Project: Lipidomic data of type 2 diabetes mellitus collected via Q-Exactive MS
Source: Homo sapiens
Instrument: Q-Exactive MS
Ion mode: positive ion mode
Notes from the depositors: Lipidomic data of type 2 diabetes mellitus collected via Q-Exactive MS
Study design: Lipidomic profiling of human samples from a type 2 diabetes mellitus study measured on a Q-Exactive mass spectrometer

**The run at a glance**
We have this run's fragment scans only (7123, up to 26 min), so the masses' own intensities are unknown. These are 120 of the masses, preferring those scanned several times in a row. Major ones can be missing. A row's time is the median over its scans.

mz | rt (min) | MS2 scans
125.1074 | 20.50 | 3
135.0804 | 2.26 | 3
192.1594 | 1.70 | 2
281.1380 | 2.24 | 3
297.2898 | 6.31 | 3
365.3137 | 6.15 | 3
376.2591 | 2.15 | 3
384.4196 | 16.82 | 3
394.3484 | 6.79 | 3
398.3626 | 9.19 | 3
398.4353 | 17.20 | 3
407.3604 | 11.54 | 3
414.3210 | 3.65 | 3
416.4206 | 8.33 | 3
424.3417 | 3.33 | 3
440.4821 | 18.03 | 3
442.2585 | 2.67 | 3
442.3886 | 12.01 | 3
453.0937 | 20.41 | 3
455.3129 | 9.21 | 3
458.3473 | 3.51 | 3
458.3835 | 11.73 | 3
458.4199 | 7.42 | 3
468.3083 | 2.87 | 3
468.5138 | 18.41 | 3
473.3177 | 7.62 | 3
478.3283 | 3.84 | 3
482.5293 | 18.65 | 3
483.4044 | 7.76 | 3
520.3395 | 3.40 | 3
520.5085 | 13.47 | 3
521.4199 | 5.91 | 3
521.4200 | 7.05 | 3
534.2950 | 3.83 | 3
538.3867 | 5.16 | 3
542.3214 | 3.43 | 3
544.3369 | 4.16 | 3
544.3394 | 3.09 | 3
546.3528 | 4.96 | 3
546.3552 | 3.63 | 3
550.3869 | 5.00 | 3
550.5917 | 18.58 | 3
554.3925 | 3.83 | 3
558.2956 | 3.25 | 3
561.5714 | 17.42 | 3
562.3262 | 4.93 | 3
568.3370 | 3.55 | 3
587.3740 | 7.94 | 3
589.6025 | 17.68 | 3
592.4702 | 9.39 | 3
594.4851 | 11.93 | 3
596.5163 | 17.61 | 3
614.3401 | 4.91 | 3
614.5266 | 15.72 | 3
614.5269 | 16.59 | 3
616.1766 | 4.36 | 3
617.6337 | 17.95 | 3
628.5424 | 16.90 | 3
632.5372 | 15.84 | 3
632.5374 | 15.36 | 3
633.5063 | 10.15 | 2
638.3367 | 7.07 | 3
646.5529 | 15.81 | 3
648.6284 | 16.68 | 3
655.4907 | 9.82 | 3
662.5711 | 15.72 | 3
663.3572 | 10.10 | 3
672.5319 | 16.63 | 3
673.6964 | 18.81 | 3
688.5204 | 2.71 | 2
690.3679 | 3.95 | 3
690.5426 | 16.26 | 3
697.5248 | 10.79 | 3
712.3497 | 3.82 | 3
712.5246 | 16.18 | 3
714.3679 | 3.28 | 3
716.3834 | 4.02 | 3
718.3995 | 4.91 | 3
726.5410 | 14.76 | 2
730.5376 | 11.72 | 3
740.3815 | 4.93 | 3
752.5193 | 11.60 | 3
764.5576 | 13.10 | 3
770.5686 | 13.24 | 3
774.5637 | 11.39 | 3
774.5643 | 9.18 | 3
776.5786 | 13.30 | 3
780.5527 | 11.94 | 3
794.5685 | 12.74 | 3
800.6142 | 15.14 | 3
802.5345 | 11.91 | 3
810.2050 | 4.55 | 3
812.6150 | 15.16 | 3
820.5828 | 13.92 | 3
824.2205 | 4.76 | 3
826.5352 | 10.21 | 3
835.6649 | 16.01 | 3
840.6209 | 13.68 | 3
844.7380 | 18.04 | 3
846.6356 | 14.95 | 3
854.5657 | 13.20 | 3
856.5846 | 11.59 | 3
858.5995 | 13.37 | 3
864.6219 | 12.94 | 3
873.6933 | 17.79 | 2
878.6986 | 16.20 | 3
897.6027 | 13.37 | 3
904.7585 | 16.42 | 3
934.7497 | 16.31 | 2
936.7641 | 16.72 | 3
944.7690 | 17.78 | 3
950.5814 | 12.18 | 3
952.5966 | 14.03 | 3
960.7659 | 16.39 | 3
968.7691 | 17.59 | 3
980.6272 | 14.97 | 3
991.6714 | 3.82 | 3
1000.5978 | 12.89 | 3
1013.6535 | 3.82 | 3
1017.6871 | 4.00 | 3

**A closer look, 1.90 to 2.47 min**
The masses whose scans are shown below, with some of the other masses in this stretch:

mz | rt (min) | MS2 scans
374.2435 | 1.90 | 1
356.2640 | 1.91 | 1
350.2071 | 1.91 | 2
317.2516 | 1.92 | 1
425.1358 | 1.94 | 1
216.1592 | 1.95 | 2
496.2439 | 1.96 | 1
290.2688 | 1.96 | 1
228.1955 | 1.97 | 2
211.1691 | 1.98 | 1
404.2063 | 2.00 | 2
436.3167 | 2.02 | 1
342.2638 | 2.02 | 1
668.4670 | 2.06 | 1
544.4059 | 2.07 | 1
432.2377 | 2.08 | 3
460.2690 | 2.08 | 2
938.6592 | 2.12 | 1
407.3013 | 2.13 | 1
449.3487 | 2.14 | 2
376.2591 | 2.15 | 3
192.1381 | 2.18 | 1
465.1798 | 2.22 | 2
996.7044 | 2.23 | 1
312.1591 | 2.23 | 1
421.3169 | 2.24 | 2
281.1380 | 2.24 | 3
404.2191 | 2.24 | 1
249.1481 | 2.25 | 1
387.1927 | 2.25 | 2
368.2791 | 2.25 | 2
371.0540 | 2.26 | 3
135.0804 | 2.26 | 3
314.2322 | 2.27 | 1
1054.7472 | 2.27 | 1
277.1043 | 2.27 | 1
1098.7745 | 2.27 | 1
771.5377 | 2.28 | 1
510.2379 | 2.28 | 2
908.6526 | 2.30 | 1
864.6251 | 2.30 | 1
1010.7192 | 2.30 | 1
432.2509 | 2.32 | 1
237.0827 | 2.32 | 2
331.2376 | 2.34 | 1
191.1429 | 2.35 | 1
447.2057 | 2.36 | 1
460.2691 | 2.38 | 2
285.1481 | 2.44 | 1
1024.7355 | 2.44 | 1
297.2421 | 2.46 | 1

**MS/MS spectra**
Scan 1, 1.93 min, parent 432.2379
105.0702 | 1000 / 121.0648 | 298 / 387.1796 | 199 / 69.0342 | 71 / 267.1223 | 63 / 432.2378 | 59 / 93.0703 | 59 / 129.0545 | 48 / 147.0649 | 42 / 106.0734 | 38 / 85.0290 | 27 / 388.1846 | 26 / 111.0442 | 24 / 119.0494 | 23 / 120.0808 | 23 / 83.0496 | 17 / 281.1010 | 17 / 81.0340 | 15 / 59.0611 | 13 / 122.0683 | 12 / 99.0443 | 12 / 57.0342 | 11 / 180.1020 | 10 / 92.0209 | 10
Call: Ion formula probably C24H34NO6+. (p = 0.85).
Annotated peaks:
432.2378 C24H34NO6+ (precursor)
147.0649 C6H11O4+
129.0545 C6H9O3+
121.0648 C8H9O+
105.0702 C8H9+
93.0703 C7H9+
69.0342 C4H5O+

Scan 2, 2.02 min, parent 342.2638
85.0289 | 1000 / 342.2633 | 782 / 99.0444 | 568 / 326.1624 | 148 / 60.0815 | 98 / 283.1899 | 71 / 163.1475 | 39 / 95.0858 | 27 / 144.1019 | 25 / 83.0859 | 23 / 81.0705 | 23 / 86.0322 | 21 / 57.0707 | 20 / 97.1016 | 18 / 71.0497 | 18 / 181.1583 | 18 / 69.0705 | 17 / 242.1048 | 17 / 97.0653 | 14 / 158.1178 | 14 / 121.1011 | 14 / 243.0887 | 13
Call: [M+H]+ of CAR 12:1, C19H35NO4 (rule-based lipid annotation).
Annotated peaks:
342.2633 C19H36NO4+ (precursor)
99.0444 C5H7O2+
85.0289 C4H5O2+
60.0815 C3H10N+

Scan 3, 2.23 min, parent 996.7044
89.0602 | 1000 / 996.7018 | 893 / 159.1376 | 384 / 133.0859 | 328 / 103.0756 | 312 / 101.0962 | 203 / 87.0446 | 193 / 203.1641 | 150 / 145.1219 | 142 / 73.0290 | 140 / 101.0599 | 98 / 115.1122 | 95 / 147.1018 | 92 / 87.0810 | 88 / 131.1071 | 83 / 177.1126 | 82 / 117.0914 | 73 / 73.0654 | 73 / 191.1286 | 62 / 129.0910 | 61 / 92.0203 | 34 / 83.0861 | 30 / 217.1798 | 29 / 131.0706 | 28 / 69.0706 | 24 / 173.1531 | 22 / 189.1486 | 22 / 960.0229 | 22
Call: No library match. No confident formula. Small ions: 147.1018 C7H15O3+, 133.0859 C6H13O3+, 131.1071 C7H15O2+, 129.0910 C7H13O2+, 117.0914 C6H13O2+, 115.1122 C7H15O+, 103.0756 C5H11O2+, 101.0962 C6H13O+, 101.0599 C5H9O2+, 89.0602 C4H9O2+, 87.0810 C5H11O+, 87.0446 C4H7O2+, 73.0654 C4H9O+, 73.0290 C3H5O2+.

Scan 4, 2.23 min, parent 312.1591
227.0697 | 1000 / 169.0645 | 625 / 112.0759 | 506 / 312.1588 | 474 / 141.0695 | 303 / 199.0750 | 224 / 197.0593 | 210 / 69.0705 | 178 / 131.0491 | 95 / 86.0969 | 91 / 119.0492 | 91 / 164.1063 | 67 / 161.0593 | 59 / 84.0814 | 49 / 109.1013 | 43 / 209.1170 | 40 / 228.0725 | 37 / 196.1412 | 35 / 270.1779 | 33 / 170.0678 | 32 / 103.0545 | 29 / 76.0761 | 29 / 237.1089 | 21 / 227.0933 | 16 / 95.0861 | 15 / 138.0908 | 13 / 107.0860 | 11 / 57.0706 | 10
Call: Ion formula C19H22NO3+; adduct and structure open. (p = 1.00). Class: Benzodioxoles.
Annotated peaks:
312.1588 C19H22NO3+ (precursor)
209.1170 C12H17O3+ (C7H5N lost)
199.0750 C13H11O2+ (C6H11NO lost)
197.0593 C13H9O2+ (C6H13NO lost)
169.0645 C12H9O+ (C7H13NO2 lost)
161.0593 C10H9O2+ (C9H13NO lost)
141.0695 C11H9+ (C8H13NO3 lost)
131.0491 C9H7O+ (C10H15NO2 lost)
119.0492 C8H7O+ (C11H15NO2 lost)
112.0759 C6H10NO+
109.1013 C8H13+
86.0969 C5H12N+
84.0814 C5H10N+
69.0705 C5H9+

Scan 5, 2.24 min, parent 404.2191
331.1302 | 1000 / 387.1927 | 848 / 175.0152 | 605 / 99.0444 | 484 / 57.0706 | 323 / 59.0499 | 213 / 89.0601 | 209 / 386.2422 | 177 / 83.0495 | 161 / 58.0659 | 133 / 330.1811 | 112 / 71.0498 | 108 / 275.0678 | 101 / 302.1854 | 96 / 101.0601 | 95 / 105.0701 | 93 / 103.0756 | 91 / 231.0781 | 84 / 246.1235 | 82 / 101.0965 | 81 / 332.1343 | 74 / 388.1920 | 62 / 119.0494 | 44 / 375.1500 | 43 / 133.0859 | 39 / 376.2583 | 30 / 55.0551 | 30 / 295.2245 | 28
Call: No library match. No confident formula. Small ions: 105.0701 C8H9+, 103.0756 C5H11O2+, 101.0965 C6H13O+, 101.0601 C5H9O2+, 99.0444 C5H7O2+, 89.0601 C4H9O2+, 83.0495 C5H7O+, 71.0498 C4H7O+.

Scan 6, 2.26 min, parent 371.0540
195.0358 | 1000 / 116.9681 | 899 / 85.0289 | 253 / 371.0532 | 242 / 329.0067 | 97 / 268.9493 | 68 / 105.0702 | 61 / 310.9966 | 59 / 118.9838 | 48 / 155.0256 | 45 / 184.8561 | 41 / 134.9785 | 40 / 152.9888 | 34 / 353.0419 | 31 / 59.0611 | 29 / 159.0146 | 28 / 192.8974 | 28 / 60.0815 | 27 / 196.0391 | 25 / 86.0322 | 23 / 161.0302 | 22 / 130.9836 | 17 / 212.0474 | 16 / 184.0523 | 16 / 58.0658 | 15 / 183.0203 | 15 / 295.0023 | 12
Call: Reads as metal adduct ion. (p = 0.78)

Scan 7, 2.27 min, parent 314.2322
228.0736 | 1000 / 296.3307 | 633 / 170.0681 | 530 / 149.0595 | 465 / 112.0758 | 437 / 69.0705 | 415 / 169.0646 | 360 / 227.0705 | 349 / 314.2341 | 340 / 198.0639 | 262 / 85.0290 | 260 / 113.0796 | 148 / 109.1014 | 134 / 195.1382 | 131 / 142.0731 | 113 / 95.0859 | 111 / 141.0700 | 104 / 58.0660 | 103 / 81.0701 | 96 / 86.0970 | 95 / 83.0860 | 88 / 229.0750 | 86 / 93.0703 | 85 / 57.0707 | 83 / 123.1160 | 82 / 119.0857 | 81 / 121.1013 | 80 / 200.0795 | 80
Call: Ion formula probably C17H32NO4+. A better scan would help confirm this.

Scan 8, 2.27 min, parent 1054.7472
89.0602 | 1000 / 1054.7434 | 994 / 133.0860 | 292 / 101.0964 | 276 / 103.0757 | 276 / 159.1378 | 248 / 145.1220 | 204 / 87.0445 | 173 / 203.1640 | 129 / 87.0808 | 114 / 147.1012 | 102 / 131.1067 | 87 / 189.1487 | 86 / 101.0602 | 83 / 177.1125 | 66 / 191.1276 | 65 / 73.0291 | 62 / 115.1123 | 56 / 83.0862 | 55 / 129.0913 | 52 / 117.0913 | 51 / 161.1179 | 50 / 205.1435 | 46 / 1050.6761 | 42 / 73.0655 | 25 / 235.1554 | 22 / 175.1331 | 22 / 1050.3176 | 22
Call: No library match. No confident formula. Small ions: 161.1179 C8H17O3+, 133.0860 C6H13O3+, 131.1067 C7H15O2+, 129.0913 C7H13O2+, 117.0913 C6H13O2+, 115.1123 C7H15O+, 103.0757 C5H11O2+, 101.0964 C6H13O+, 101.0602 C5H9O2+, 89.0602 C4H9O2+, 87.0808 C5H11O+, 87.0445 C4H7O2+, 83.0862 C6H11+, 73.0291 C3H5O2+.

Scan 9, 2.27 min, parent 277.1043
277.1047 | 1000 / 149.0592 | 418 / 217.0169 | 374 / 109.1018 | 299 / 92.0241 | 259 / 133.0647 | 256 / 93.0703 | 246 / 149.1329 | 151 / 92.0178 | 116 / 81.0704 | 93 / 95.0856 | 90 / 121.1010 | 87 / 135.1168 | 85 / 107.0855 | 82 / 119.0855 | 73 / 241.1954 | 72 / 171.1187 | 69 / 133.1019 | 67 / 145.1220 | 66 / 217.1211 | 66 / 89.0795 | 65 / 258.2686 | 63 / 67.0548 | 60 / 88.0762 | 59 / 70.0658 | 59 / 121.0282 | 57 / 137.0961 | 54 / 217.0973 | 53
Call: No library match. No confident formula. Small ions: 149.1329 C11H17+, 137.0961 C9H13O+, 135.1168 C10H15+, 133.1019 C10H13+, 133.0647 C9H9O+, 121.1010 C9H13+, 121.0282 C7H5O2+, 119.0855 C9H11+, 109.1018 C8H13+, 107.0855 C8H11+, 95.0856 C7H11+, 93.0703 C7H9+, 92.0241 C4H2N3+, 88.0762 C4H10NO+, 81.0704 C6H9+, 70.0658 C4H8N+, 67.0548 C5H7+.

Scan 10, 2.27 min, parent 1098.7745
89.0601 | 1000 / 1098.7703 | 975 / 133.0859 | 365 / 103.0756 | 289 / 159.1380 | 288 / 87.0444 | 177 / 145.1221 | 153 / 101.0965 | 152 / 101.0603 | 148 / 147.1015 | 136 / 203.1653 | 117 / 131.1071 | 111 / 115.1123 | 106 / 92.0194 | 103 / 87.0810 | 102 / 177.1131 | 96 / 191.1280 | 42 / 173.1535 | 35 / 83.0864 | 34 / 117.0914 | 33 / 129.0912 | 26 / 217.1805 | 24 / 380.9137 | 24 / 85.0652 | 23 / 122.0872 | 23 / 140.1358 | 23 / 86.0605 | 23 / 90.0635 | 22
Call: Ion formula probably C53H112NO21+. (p = 0.56).
Annotated peaks:
1098.7703 C53H112NO21+ (precursor)
203.1653 C11H23O3+
191.1280 C9H19O4+
177.1131 C8H17O4+
159.1380 C9H19O2+
147.1015 C7H15O3+
145.1221 C8H17O2+
133.0859 C6H13O3+
131.1071 C7H15O2+
115.1123 C7H15O+
103.0756 C5H11O2+
101.0965 C6H13O+
101.0603 C5H9O2+
89.0601 C4H9O2+
87.0810 C5H11O+
87.0444 C4H7O2+

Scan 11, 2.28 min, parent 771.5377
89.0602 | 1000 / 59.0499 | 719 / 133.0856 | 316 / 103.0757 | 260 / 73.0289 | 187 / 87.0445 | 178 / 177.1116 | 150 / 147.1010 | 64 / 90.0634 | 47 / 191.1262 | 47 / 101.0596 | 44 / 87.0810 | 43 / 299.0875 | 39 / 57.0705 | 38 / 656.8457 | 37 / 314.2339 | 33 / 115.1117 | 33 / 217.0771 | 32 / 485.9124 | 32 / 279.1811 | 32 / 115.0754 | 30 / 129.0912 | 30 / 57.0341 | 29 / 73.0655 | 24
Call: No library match. No confident formula. Small ions: 103.0757 C5H11O2+, 89.0602 C4H9O2+, 87.0445 C4H7O2+, 73.0289 C3H5O2+.

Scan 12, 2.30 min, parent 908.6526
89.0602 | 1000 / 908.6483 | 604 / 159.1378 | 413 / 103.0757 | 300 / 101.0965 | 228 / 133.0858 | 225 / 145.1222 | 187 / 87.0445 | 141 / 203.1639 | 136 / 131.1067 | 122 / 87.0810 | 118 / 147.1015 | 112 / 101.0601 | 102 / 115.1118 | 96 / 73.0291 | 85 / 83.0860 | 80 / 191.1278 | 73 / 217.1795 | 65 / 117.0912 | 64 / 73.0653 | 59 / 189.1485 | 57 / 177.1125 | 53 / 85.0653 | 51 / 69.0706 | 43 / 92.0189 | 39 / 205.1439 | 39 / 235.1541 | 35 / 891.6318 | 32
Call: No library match. No confident formula. Small ions: 147.1015 C7H15O3+, 145.1222 C8H17O2+, 133.0858 C6H13O3+, 131.1067 C7H15O2+, 117.0912 C6H13O2+, 115.1118 C7H15O+, 103.0757 C5H11O2+, 101.0965 C6H13O+, 101.0601 C5H9O2+, 89.0602 C4H9O2+, 87.0810 C5H11O+, 87.0445 C4H7O2+, 85.0653 C5H9O+, 83.0860 C6H11+, 73.0653 C4H9O+, 73.0291 C3H5O2+.

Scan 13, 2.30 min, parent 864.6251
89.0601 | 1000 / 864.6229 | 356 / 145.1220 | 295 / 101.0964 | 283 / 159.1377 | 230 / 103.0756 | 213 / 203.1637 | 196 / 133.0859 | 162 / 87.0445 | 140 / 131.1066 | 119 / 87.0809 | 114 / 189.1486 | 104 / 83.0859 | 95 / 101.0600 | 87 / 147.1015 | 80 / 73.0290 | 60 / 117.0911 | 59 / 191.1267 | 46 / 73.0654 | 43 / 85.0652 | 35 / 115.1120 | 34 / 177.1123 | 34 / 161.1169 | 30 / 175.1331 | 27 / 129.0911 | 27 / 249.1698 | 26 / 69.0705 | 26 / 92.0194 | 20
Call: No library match. No confident formula. Small ions: 147.1015 C7H15O3+, 133.0859 C6H13O3+, 131.1066 C7H15O2+, 117.0911 C6H13O2+, 103.0756 C5H11O2+, 101.0964 C6H13O+, 101.0600 C5H9O2+, 89.0601 C4H9O2+, 87.0809 C5H11O+, 87.0445 C4H7O2+, 83.0859 C6H11+, 73.0290 C3H5O2+.

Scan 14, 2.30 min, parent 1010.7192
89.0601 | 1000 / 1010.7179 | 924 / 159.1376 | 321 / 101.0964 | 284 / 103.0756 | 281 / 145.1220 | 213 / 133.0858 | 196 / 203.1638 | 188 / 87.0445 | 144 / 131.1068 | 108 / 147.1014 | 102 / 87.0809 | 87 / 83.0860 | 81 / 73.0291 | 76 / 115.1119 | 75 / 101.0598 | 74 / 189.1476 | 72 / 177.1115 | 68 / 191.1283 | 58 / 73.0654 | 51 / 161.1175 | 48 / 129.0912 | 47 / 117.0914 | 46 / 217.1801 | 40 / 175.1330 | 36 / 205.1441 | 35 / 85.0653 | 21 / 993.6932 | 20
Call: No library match. No confident formula. Small ions: 133.0858 C6H13O3+, 131.1068 C7H15O2+, 115.1119 C7H15O+, 103.0756 C5H11O2+, 101.0964 C6H13O+, 101.0598 C5H9O2+, 89.0601 C4H9O2+, 87.0809 C5H11O+, 87.0445 C4H7O2+, 83.0860 C6H11+, 73.0654 C4H9O+, 73.0291 C3H5O2+.

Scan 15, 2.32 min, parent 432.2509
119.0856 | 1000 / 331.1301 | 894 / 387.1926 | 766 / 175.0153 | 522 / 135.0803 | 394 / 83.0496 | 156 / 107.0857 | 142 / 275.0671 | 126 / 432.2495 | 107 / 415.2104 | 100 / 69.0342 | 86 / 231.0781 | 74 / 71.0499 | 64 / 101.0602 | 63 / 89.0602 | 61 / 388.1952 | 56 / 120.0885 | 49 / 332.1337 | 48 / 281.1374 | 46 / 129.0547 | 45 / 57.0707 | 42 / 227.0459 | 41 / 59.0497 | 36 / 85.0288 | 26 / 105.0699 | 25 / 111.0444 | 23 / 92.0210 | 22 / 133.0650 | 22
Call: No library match. No confident formula. Small ions: 135.0803 C9H11O+, 119.0856 C9H11+, 107.0857 C8H11+, 101.0602 C5H9O2+, 89.0602 C4H9O2+, 83.0496 C5H7O+, 71.0499 C4H7O+, 69.0342 C4H5O+.

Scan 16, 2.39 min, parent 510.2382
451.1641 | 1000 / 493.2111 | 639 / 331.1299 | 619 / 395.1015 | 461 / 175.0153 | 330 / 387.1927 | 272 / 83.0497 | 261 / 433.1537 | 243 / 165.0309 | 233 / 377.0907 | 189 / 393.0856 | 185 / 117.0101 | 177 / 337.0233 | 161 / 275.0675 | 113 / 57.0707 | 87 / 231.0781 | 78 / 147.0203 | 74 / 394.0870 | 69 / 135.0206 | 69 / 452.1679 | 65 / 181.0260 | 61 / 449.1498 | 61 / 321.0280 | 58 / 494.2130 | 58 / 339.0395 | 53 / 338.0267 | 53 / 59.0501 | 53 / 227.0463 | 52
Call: C22H42NO8P2+; most likely C22H38O8P2 as [M+NH4]+. No structure assigned. (p = 0.85).
Annotated peaks:
493.2111 C22H39O8P2+ (NH3 lost)
451.1641 C19H33O8P2+ (C3H9N lost)
433.1537 C19H31O7P2+
339.0395 C11H17O8P2+ (C11H25N lost)
231.0781 C10H16O4P+
181.0260 C5H10O5P+
175.0153 C6H8O4P+
165.0309 C5H10O4P+
147.0203 C5H8O3P+
135.0206 C4H8O3P+
83.0497 C5H7O+
59.0501 C3H7O+
57.0707 C4H9+

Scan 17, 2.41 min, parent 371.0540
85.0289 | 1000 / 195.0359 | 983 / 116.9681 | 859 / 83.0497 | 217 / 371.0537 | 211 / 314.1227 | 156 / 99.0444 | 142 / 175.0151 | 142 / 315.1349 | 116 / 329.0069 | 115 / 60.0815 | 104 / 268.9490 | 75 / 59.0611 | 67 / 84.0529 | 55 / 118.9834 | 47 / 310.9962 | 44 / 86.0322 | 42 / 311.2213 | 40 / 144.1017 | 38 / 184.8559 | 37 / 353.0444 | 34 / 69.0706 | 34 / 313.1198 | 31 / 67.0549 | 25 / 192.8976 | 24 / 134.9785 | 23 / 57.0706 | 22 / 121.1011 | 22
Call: Reads as metal adduct ion. A better scan would help confirm this. (p = 0.76)

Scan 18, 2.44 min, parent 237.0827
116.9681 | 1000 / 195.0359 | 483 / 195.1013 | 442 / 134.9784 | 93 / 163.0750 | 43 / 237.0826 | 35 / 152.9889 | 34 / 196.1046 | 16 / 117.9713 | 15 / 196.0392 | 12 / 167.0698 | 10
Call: Reads as inorganic or metal-containing ion. (p = 0.73)

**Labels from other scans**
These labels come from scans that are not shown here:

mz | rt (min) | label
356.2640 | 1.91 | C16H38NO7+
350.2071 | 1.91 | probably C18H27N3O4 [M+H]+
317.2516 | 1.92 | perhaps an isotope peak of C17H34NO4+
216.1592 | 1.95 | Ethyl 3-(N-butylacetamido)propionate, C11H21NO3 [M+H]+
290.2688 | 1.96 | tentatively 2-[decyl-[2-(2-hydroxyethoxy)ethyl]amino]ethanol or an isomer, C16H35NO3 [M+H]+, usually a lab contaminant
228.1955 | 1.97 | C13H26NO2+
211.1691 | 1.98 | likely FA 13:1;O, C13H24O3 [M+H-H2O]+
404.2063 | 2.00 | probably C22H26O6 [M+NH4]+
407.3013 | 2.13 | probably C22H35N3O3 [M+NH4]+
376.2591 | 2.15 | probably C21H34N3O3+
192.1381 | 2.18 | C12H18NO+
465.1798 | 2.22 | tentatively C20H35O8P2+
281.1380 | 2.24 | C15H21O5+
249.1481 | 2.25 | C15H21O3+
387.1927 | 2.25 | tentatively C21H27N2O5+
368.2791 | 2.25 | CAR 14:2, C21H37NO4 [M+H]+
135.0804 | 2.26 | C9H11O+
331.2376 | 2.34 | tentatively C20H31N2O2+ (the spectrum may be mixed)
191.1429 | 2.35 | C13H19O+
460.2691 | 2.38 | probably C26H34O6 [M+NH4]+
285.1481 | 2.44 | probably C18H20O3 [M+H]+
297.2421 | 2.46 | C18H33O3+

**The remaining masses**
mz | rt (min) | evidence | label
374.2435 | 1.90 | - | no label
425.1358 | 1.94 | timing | probably [M+K]+ of the molecule that gives 404.2063 (C22H26O6)
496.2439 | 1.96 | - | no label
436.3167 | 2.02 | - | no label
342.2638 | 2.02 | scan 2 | CAR 12:1, C19H35NO4 [M+H]+
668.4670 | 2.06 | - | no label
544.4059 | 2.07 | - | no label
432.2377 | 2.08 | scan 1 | tentatively C24H34NO6+
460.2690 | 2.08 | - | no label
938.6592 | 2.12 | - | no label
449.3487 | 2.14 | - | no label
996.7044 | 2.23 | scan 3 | no label
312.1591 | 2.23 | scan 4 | C19H22NO3+
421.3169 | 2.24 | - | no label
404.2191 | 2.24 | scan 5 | no label
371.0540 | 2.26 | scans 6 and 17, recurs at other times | probably a metal adduct ion (perhaps background, or a peak's tail)
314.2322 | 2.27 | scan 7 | tentatively C17H32NO4+
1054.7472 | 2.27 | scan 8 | no label
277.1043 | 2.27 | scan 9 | no label
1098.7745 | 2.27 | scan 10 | tentatively C53H112NO21+
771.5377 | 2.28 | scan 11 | no label
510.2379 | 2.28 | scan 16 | probably C22H38O8P2 [M+NH4]+
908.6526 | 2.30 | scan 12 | no label
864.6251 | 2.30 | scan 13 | no label
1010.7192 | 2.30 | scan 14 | no label
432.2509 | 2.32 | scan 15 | no label
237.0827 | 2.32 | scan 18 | probably an inorganic or metal-containing ion
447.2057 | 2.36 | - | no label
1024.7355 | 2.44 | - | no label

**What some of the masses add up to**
- At 2.00 min, 2 masses probably come from one molecule, C22H26O6: 404.2063 [M+NH4]+ and 425.1358 [M+K]+.